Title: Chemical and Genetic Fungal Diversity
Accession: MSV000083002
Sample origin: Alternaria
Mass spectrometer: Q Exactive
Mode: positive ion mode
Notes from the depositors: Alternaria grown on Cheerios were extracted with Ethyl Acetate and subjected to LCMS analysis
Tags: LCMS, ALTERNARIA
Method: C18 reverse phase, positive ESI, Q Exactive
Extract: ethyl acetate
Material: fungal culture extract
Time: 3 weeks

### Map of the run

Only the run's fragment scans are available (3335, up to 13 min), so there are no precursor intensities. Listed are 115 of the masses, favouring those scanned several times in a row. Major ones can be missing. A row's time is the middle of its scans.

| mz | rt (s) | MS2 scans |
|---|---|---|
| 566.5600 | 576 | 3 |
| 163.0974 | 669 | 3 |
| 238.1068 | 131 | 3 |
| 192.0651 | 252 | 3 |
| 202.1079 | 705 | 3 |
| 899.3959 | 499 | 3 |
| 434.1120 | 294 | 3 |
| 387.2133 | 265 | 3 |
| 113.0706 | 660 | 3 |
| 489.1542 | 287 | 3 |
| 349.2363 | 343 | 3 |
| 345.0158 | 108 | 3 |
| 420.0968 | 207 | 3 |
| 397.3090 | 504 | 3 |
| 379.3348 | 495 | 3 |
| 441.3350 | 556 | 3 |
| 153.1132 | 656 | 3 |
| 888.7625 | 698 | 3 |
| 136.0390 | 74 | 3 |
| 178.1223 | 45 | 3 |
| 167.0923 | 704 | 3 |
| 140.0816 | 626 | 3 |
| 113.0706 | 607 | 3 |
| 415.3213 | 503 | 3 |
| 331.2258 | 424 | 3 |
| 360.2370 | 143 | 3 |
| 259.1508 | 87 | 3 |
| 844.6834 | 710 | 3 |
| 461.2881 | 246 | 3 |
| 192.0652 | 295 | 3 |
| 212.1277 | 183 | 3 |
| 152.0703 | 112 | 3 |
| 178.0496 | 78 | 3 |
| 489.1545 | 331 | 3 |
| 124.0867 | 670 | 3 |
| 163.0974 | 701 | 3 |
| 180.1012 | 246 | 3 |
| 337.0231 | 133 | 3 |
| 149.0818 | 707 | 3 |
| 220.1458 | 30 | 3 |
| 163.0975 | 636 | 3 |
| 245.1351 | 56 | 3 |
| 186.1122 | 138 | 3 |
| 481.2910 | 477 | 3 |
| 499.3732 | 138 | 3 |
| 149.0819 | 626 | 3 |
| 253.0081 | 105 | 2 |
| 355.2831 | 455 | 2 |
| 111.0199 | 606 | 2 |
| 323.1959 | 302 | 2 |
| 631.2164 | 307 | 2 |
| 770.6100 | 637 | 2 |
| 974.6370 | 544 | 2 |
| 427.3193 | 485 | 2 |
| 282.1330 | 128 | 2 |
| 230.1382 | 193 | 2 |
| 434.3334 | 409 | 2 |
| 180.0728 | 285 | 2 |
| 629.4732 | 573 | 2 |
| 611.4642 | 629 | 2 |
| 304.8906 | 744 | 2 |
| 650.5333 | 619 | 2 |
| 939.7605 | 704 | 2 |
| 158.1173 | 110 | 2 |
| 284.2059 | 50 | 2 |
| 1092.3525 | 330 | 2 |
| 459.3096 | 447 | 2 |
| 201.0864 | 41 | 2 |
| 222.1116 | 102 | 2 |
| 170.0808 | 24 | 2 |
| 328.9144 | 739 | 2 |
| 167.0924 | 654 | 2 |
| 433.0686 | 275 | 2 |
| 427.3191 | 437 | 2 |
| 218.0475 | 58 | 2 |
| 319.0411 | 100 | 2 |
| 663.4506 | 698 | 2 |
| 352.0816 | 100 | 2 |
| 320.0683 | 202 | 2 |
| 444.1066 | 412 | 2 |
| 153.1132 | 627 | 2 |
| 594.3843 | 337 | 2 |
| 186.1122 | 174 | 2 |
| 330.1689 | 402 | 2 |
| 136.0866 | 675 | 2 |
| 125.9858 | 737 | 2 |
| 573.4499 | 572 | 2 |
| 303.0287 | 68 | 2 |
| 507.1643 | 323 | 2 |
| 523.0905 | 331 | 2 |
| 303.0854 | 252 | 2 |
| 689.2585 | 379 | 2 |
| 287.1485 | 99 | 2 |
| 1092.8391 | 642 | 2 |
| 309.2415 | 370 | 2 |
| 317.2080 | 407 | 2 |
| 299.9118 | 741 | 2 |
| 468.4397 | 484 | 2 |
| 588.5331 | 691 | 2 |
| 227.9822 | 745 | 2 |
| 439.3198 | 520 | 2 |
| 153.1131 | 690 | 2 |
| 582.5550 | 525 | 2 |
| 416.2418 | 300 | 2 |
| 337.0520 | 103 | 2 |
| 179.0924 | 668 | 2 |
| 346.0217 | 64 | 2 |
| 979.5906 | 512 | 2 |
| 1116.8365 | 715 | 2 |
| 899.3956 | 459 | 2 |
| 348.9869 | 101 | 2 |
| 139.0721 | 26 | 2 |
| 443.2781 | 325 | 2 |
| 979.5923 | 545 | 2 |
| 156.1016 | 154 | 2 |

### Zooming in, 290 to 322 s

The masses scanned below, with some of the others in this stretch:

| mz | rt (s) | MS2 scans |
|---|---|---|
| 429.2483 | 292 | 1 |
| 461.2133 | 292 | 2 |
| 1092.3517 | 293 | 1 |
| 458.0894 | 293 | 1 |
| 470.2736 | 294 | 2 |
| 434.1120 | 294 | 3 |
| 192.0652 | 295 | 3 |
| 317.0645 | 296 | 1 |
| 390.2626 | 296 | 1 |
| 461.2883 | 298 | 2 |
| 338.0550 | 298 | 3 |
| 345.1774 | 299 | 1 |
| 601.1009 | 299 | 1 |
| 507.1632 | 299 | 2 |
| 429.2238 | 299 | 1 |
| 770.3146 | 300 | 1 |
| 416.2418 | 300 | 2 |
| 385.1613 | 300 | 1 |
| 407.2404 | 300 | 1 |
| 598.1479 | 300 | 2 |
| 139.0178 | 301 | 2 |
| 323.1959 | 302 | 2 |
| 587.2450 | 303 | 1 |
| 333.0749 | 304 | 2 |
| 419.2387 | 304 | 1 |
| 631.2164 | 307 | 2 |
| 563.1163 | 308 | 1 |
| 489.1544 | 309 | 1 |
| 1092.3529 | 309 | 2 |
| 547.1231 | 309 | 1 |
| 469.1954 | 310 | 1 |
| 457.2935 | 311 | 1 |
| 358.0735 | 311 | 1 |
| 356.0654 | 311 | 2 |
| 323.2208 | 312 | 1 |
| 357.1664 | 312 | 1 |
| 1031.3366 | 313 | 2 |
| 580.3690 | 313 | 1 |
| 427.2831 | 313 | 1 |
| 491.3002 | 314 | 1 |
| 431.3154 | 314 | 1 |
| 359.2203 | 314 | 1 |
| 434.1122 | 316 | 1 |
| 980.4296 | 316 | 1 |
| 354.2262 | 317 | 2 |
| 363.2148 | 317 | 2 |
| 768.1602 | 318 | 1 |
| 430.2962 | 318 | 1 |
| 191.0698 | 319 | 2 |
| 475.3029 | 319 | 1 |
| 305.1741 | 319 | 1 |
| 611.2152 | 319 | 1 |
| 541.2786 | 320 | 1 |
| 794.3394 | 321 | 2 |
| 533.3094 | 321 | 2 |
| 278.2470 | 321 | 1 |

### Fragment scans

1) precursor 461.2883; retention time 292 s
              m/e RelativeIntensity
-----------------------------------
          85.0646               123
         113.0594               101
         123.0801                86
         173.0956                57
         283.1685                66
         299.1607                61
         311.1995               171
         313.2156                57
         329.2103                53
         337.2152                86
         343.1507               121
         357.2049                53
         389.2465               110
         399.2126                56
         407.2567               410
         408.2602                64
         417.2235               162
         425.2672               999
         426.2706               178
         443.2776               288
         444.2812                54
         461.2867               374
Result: Ion C27H41O6+, likely [M+H]+ of C27H40O6; structure open.
Assigned peaks: m/z 85.0646 C5H9O+ | m/z 113.0594 C6H9O2+ | m/z 123.0801 C8H11O+ | m/z 173.0956 C12H13O+ | m/z 283.1685 C19H23O2+ | m/z 311.1995 C21H27O2+ | m/z 313.2156 C21H29O2+ | m/z 329.2103 C21H29O3+ | m/z 357.2049 C22H29O4+ | m/z 389.2465 C27H33O2+ | m/z 407.2567 C27H35O3+ | m/z 425.2672 C27H37O4+ | m/z 443.2776 C27H39O5+ | m/z 461.2867 precursor

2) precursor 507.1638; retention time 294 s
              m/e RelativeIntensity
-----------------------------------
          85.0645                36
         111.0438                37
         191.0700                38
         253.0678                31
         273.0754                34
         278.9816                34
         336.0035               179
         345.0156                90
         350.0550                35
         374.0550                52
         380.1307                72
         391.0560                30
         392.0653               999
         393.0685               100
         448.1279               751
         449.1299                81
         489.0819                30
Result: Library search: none. Formula: undetermined.

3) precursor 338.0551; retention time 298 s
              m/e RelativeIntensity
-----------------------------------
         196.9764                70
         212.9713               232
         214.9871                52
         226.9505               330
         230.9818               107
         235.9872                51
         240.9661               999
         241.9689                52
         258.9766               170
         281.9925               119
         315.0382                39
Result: Likely inorganic or metal-containing ion.

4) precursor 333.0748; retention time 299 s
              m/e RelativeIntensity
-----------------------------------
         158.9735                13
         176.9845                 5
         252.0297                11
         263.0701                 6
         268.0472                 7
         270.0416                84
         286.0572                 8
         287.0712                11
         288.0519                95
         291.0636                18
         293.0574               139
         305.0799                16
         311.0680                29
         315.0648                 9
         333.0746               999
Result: Tentative composition C20H13O5+. This scan alone may not settle the call.

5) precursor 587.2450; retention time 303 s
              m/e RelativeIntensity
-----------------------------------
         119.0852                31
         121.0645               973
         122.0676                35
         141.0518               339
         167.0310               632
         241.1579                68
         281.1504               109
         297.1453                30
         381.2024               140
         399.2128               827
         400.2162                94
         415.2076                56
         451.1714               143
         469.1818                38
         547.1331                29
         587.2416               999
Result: Ion C29H40NaO11+, likely [M+Na]+ of C29H40O11; structure open.
Assigned peaks: m/z 121.0645 C8H9O+ | m/z 141.0518 C5H10NaO3+ | m/z 167.0310 C6H8NaO4+ | m/z 241.1579 C17H21O+ | m/z 281.1504 C17H22NaO2+ | m/z 381.2024 C22H30NaO4+ | m/z 399.2128 C22H32NaO5+ | m/z 415.2076 C22H32NaO6+ | m/z 451.1714 C24H28NaO7+ | m/z 587.2416 precursor

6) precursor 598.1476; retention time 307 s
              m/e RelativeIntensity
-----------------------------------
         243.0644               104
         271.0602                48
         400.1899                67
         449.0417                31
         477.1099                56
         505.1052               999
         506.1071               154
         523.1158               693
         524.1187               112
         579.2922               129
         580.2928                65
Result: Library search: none. Ranked ion formulas (unconfirmed): C28H28N3O10S+ 0.08. Losses from the precursor: C2H5NO2 to 523.1158.

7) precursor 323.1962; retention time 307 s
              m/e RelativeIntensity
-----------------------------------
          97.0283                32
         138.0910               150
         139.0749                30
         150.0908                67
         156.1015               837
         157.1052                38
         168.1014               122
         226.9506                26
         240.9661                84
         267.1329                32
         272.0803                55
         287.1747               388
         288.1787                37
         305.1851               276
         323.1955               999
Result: Tentative composition C17H27N2O4+.
Assigned peaks: m/z 138.0910 C8H12NO+ | m/z 150.0908 C9H12NO+ | m/z 156.1015 C8H14NO2+ | m/z 168.1014 C9H14NO2+ | m/z 287.1747 C17H23N2O2+ | m/z 305.1851 C17H25N2O3+ | m/z 323.1955 precursor

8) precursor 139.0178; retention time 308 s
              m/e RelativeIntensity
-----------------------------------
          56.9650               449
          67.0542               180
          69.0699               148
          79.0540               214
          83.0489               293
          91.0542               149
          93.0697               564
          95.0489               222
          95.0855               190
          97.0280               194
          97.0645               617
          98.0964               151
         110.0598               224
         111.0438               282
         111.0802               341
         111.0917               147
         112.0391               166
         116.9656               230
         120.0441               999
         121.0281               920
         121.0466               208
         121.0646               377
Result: Reads as calcium adduct ion (CaC4H7N2O+). This scan alone may not settle the call.

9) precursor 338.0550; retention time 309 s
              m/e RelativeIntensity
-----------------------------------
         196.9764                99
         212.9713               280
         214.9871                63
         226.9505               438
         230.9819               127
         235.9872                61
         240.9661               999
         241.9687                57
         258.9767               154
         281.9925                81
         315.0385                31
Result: Likely inorganic or metal-containing ion.

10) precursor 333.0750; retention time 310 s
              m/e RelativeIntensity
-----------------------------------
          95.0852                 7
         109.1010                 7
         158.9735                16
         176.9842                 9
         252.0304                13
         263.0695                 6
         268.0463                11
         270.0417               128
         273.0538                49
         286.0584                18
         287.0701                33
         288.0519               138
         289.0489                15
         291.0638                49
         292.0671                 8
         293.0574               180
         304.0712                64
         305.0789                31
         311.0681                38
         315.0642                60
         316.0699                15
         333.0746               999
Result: Likely metal adduct ion.

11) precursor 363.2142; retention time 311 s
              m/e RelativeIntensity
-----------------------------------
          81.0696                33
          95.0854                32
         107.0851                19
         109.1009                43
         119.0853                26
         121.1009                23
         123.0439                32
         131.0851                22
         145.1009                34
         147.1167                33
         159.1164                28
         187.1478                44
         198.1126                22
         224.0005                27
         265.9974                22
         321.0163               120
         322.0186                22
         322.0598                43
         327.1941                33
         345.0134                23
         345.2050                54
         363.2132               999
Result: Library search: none. Formula: undetermined. Losses from the precursor: H2O to 345.2050, 2 H2O to 327.1941. Small ions: 159.1164 C12H15+, 147.1167 C11H15+, 145.1009 C11H13+, 131.0851 C10H11+, 123.0439 C7H7O2+, 121.1009 C9H13+, 119.0853 C9H11+, 109.1009 C8H13+, 107.0851 C8H11+, 95.0854 C7H11+, 81.0696 C6H9+.

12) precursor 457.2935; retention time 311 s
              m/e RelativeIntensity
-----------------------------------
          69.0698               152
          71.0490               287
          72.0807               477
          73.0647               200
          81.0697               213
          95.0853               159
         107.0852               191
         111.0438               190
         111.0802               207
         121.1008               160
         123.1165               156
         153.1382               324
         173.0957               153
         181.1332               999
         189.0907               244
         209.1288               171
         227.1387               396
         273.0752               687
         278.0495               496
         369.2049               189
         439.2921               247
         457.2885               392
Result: Composition C28H41O5+; not identified further. This scan alone may not settle the call.
Assigned peaks: m/z 69.0698 C5H9+ | m/z 71.0490 C4H7O+ | m/z 73.0647 C4H9O+ | m/z 81.0697 C6H9+ | m/z 95.0853 C7H11+ | m/z 107.0852 C8H11+ | m/z 111.0438 C6H7O2+ | m/z 111.0802 C7H11O+ | m/z 121.1008 C9H13+ | m/z 123.1165 C9H15+ | m/z 173.0957 C12H13O+ | m/z 189.0907 C12H13O2+ | m/z 273.0752 C15H13O5+ | m/z 369.2049 C23H29O4+ | m/z 457.2885 precursor

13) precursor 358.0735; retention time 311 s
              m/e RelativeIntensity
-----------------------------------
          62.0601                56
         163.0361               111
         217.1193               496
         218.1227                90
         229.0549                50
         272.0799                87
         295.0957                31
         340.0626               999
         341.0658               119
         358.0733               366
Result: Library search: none. Formula: undetermined. Losses from the precursor: H2O to 340.0626. Small ions: 62.0601 C2H8NO+.

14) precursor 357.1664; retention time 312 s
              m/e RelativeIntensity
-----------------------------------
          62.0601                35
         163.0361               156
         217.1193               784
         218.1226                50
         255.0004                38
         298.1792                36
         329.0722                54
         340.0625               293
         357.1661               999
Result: Ion C19H26NaO5+, likely [M+Na]+ of C19H26O5; structure open.
Assigned peaks: m/z 163.0361 C7H8NaO3+ | m/z 217.1193 C12H18NaO2+ | m/z 357.1661 precursor

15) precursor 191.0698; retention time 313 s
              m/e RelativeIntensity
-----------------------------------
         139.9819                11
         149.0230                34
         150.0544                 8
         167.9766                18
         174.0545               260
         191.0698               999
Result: Composition C11H11O3+; not identified further. This scan alone may not settle the call.

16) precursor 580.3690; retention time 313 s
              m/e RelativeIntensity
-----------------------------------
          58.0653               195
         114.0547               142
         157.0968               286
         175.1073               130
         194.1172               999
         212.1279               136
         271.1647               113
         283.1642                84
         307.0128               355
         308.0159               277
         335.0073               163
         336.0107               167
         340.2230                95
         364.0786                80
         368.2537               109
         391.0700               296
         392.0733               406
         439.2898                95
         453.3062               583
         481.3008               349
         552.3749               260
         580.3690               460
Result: [M+H]+ of C29H49N5O7; probably 3-Valinedestruxin B, CCC(C)C1NC(=O)C2CCCN2C(=O)C(CC(C)C)OC(=O)CCNC(=O)C(C)N(C)C(=O)C(C(C)C)NC1=O or a near isomer.
Ranked candidates for C29H49N5O7 [M+H]+: 3-Valinedestruxin B, CCC(C)C1NC(=O)C2CCCN2C(=O)C(CC(C)C)OC(=O)CCNC(=O)C(C)N(C)C(=O)C(C(C)C)NC1=O (7%) | CCC(C)C1NC(=O)C2CCCN2C(=O)C(C(C)CC)OC(=O)CCNC(=O)C(C)N(C)C(=O)C(C(C)C)NC1=O (5%) | other (88%)
Assigned peaks: m/z 58.0653 C3H8N+ | m/z 114.0547 C5H8NO2+ | m/z 157.0968 C7H13N2O2+ | m/z 175.1073 C7H15N2O3+ | m/z 194.1172 C11H16NO2+ | m/z 212.1279 C11H18NO3+ | m/z 271.1647 C13H23N2O4+ | m/z 283.1642 C14H23N2O4+ | m/z 340.2230 C17H30N3O4+ | m/z 368.2537 C19H34N3O4+ | m/z 439.2898 C22H39N4O5+ | m/z 453.3062 C23H41N4O5+ | m/z 481.3008 C24H41N4O6+ | m/z 552.3749 C28H50N5O6+ | m/z 580.3690 precursor

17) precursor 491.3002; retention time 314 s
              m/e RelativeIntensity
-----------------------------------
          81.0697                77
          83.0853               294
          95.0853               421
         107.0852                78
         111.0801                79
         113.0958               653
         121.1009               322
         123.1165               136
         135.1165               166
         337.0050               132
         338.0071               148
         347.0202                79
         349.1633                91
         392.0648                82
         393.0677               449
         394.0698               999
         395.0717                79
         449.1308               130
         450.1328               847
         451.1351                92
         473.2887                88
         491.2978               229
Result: Tentative composition C28H43O7+. This scan alone may not settle the call. Some main peaks are unassigned, so the spectrum may be mixed.

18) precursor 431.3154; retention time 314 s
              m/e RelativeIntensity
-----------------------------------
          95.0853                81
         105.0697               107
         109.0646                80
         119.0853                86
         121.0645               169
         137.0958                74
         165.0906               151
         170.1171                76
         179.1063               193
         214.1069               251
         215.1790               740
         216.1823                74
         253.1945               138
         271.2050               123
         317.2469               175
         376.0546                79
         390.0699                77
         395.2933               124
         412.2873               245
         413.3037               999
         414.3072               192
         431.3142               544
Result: Ion C27H43O4+, likely [M+H]+ of C27H42O4; structure open.
Ranked candidates for C27H42O4 [M+H]+: Hecogenin, CC1CCC2(OC1)OC1CC3C4CCC5CC(O)CCC5(C)C4CC(=O)C3(C)C1C2C (8%) | CC1CCC2(OC1)OC1CC3C4CCC5CCCCC5(C)C4CC(=O)C3(C)C1C2CO (5%) | CC1CCC2(OC1)OC1C(=O)C3C4CCC5CCCCC5(C)C4CCC3(C)C1C2CO (5%) | CC1CCC2(OC1)OC1CC3C4CCC5CC(O)CCC5(C)C4C(=O)CC3(C)C1C2C (5%) | CC1CCC2(OC1)OC1CC3C4CCC5CCCCC5(C)C4C(=O)CC3(C)C1C2CO (4%) | other (73%)
Assigned peaks: m/z 95.0853 C7H11+ | m/z 105.0697 C8H9+ | m/z 109.0646 C7H9O+ | m/z 119.0853 C9H11+ | m/z 121.0645 C8H9O+ | m/z 137.0958 C9H13O+ | m/z 165.0906 C10H13O2+ | m/z 179.1063 C11H15O2+ | m/z 215.1790 C16H23+ | m/z 253.1945 C19H25+ | m/z 271.2050 C19H27O+ | m/z 317.2469 C21H33O2+ | m/z 395.2933 C27H39O2+ | m/z 413.3037 C27H41O3+ | m/z 431.3142 precursor

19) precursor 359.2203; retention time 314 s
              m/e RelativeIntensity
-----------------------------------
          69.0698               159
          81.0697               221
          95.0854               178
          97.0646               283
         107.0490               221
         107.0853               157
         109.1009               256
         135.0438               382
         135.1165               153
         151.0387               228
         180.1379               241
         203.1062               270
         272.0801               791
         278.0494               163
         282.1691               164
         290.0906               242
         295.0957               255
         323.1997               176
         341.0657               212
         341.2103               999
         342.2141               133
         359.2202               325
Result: Ion C22H31O4+, likely [M+H]+ of C22H30O4; structure open.
Assigned peaks: m/z 69.0698 C5H9+ | m/z 81.0697 C6H9+ | m/z 95.0854 C7H11+ | m/z 97.0646 C6H9O+ | m/z 107.0490 C7H7O+ | m/z 107.0853 C8H11+ | m/z 109.1009 C8H13+ | m/z 135.0438 C8H7O2+ | m/z 135.1165 C10H15+ | m/z 151.0387 C8H7O3+ | m/z 203.1062 C13H15O2+ | m/z 323.1997 C22H27O2+ | m/z 341.2103 C22H29O3+ | m/z 359.2202 precursor

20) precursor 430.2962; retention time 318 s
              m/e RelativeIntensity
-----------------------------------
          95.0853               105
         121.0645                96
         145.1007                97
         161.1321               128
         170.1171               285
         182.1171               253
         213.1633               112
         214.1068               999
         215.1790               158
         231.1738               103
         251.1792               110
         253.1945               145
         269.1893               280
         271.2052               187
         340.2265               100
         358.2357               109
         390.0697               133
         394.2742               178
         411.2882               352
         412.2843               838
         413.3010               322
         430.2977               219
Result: [M+H]+ of C26H39NO4; best candidate, uncertain: CCC(C)c1c(O)c(C(=O)C2C3C(C)CC(C)CC3C=CC2C2(C)OC2C)c(O)n1C.
Ranked candidates for C26H39NO4 [M+H]+: CCC(C)c1c(O)c(C(=O)C2C3C(C)CC(C)CC3C=CC2C2(C)OC2C)c(O)n1C (55%) | C=C(C(C)O)C1C=CC2CC(C)CC(C)C2C1C(O)=C1C(=O)C(C(C)CC)N(C)C1=O (6%) | CC1=CC2CC(C)CC(C)C2C(C(=O)C2=C(O)C(C(C)C)N(C)C2=O)C1C1(C)OC1C (5%) | CC(C)CC1C(=O)C(=C(O)C2C3C(C)CC(C)CC3C=CC2C2(C)OC2C)C(=O)N1C (3%) | other (31%)
Assigned peaks: m/z 95.0853 C7H11+ | m/z 121.0645 C8H9O+ | m/z 145.1007 C11H13+ | m/z 161.1321 C12H17+ | m/z 170.1171 C9H16NO2+ | m/z 182.1171 C10H16NO2+ | m/z 213.1633 C16H21+ | m/z 214.1068 C10H16NO4+ | m/z 215.1790 C16H23+ | m/z 231.1738 C16H23O+ | m/z 251.1792 C19H23+ | m/z 253.1945 C19H25+ | m/z 269.1893 C19H25O+ | m/z 271.2052 C19H27O+ | m/z 340.2265 C22H30NO2+ | m/z 358.2357 C22H32NO3+ | m/z 394.2742 C26H36NO2+ | m/z 412.2843 C26H38NO3+ | m/z 430.2977 precursor

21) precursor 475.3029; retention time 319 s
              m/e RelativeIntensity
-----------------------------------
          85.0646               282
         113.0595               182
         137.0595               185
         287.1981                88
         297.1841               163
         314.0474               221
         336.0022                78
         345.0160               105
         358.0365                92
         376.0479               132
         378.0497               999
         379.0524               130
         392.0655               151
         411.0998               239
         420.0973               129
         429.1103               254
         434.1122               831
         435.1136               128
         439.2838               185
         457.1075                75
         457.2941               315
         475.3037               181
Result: Tentative composition C28H43O6+. This scan alone may not settle the call. Some main peaks are unassigned, so the spectrum may be mixed.

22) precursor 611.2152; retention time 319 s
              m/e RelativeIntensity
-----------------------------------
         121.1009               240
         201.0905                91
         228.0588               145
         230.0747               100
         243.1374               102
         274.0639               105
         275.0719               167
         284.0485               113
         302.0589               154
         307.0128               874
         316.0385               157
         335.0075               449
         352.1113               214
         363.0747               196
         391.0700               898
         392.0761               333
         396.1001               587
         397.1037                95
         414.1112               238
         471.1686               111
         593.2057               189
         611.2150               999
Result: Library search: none. Ranked ion formulas (unconfirmed): C30H35N4O8S+ 0.19. Losses from the precursor: H2O to 593.2057. Small ions: 121.1009 C9H13+.

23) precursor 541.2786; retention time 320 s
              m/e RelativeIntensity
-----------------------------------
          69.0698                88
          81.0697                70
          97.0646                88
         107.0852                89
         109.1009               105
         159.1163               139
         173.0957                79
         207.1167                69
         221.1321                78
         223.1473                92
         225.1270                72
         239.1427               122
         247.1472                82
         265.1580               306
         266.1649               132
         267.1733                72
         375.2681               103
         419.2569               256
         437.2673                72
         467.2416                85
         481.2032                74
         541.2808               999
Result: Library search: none. Ranked ion formulas (unconfirmed): C31H41O8+ 0.77. If C31H41O8+: assigned product ions: 467.2416 C28H35O6+, 437.2673 C28H37O4+, 419.2569 C28H35O3+, 375.2681 C27H35O+, 267.1733 C19H23O+, 265.1580 C19H21O+, 247.1472 C19H19+, 239.1427 C17H19O+, 225.1270 C16H17O+, 223.1473 C17H19+, 221.1321 C17H17+, 207.1167 C16H15+, 173.0957 C12H13O+, 159.1163 C12H15+, 109.1009 C8H13+, 107.0852 C8H11+, 97.0646 C6H9O+, 81.0697 C6H9+, 69.0698 C5H9+.

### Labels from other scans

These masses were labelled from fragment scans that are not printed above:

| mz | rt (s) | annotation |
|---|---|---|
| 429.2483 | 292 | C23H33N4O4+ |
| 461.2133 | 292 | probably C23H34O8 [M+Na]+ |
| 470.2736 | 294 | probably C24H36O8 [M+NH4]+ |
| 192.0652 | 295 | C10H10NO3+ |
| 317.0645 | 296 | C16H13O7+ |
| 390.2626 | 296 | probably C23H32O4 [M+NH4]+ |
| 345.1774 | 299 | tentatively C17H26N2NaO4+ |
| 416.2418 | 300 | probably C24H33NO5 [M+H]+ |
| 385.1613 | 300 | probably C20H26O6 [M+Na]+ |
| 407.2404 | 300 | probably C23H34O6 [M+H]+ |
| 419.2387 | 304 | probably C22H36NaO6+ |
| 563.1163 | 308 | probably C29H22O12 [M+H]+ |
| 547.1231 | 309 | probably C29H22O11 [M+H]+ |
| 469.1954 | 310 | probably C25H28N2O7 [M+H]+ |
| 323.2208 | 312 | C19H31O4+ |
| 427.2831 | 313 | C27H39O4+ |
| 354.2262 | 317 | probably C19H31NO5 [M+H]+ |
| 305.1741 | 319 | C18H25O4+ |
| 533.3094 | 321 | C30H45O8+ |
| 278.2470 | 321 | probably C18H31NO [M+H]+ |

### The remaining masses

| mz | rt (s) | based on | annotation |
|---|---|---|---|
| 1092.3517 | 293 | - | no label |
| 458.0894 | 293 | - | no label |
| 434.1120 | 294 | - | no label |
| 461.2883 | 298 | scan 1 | probably C27H40O6 [M+H]+ |
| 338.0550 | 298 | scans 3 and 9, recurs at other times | probably an inorganic or metal-containing ion (perhaps background, or a peak's tail) |
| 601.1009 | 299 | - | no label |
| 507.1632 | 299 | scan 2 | no label |
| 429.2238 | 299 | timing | probably [M+Na]+ of the molecule that gives 407.2404 (C23H34O6) |
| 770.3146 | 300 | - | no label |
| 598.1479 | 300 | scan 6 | no label |
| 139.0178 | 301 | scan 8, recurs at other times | probably a calcium adduct ion (perhaps background, or a peak's tail) |
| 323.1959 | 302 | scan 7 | tentatively C17H27N2O4+ |
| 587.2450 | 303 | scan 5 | probably C29H40O11 [M+Na]+ |
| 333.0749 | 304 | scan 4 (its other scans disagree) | tentatively C20H13O5+ |
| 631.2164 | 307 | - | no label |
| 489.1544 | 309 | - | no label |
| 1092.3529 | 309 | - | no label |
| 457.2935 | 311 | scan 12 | probably C28H41O5+ |
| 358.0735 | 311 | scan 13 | no label |
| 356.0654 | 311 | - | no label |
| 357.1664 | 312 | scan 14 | probably C19H26O5 [M+Na]+ |
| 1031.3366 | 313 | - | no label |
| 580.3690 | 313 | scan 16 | likely 3-Valinedestruxin B or an isomer, C29H49N5O7 [M+H]+ |
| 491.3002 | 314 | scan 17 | tentatively C28H43O7+ (the spectrum may be mixed) |
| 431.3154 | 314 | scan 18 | probably C27H42O4 [M+H]+ |
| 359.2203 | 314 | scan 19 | probably C22H30O4 [M+H]+ |
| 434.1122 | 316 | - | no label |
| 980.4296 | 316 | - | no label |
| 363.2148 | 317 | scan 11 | no label |
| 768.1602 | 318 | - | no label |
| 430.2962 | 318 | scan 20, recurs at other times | tentatively CCC(C)c1c(O)c(C(=O)C2C3C(C)CC(C)CC3C=CC2C2(C)OC2C)c(O)n1C, C26H39NO4 [M+H]+ (perhaps background, or a peak's tail) |
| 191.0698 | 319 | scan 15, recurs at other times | probably C11H11O3+ (perhaps background, or a peak's tail) |
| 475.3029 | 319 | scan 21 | tentatively C28H43O6+ (the spectrum may be mixed) |
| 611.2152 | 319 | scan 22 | no label |
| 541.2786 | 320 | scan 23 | no label |
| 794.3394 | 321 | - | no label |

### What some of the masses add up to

- At 300 s, 2 masses probably come from one molecule, C23H34O6: 407.2404 [M+H]+ and 429.2238 [M+Na]+.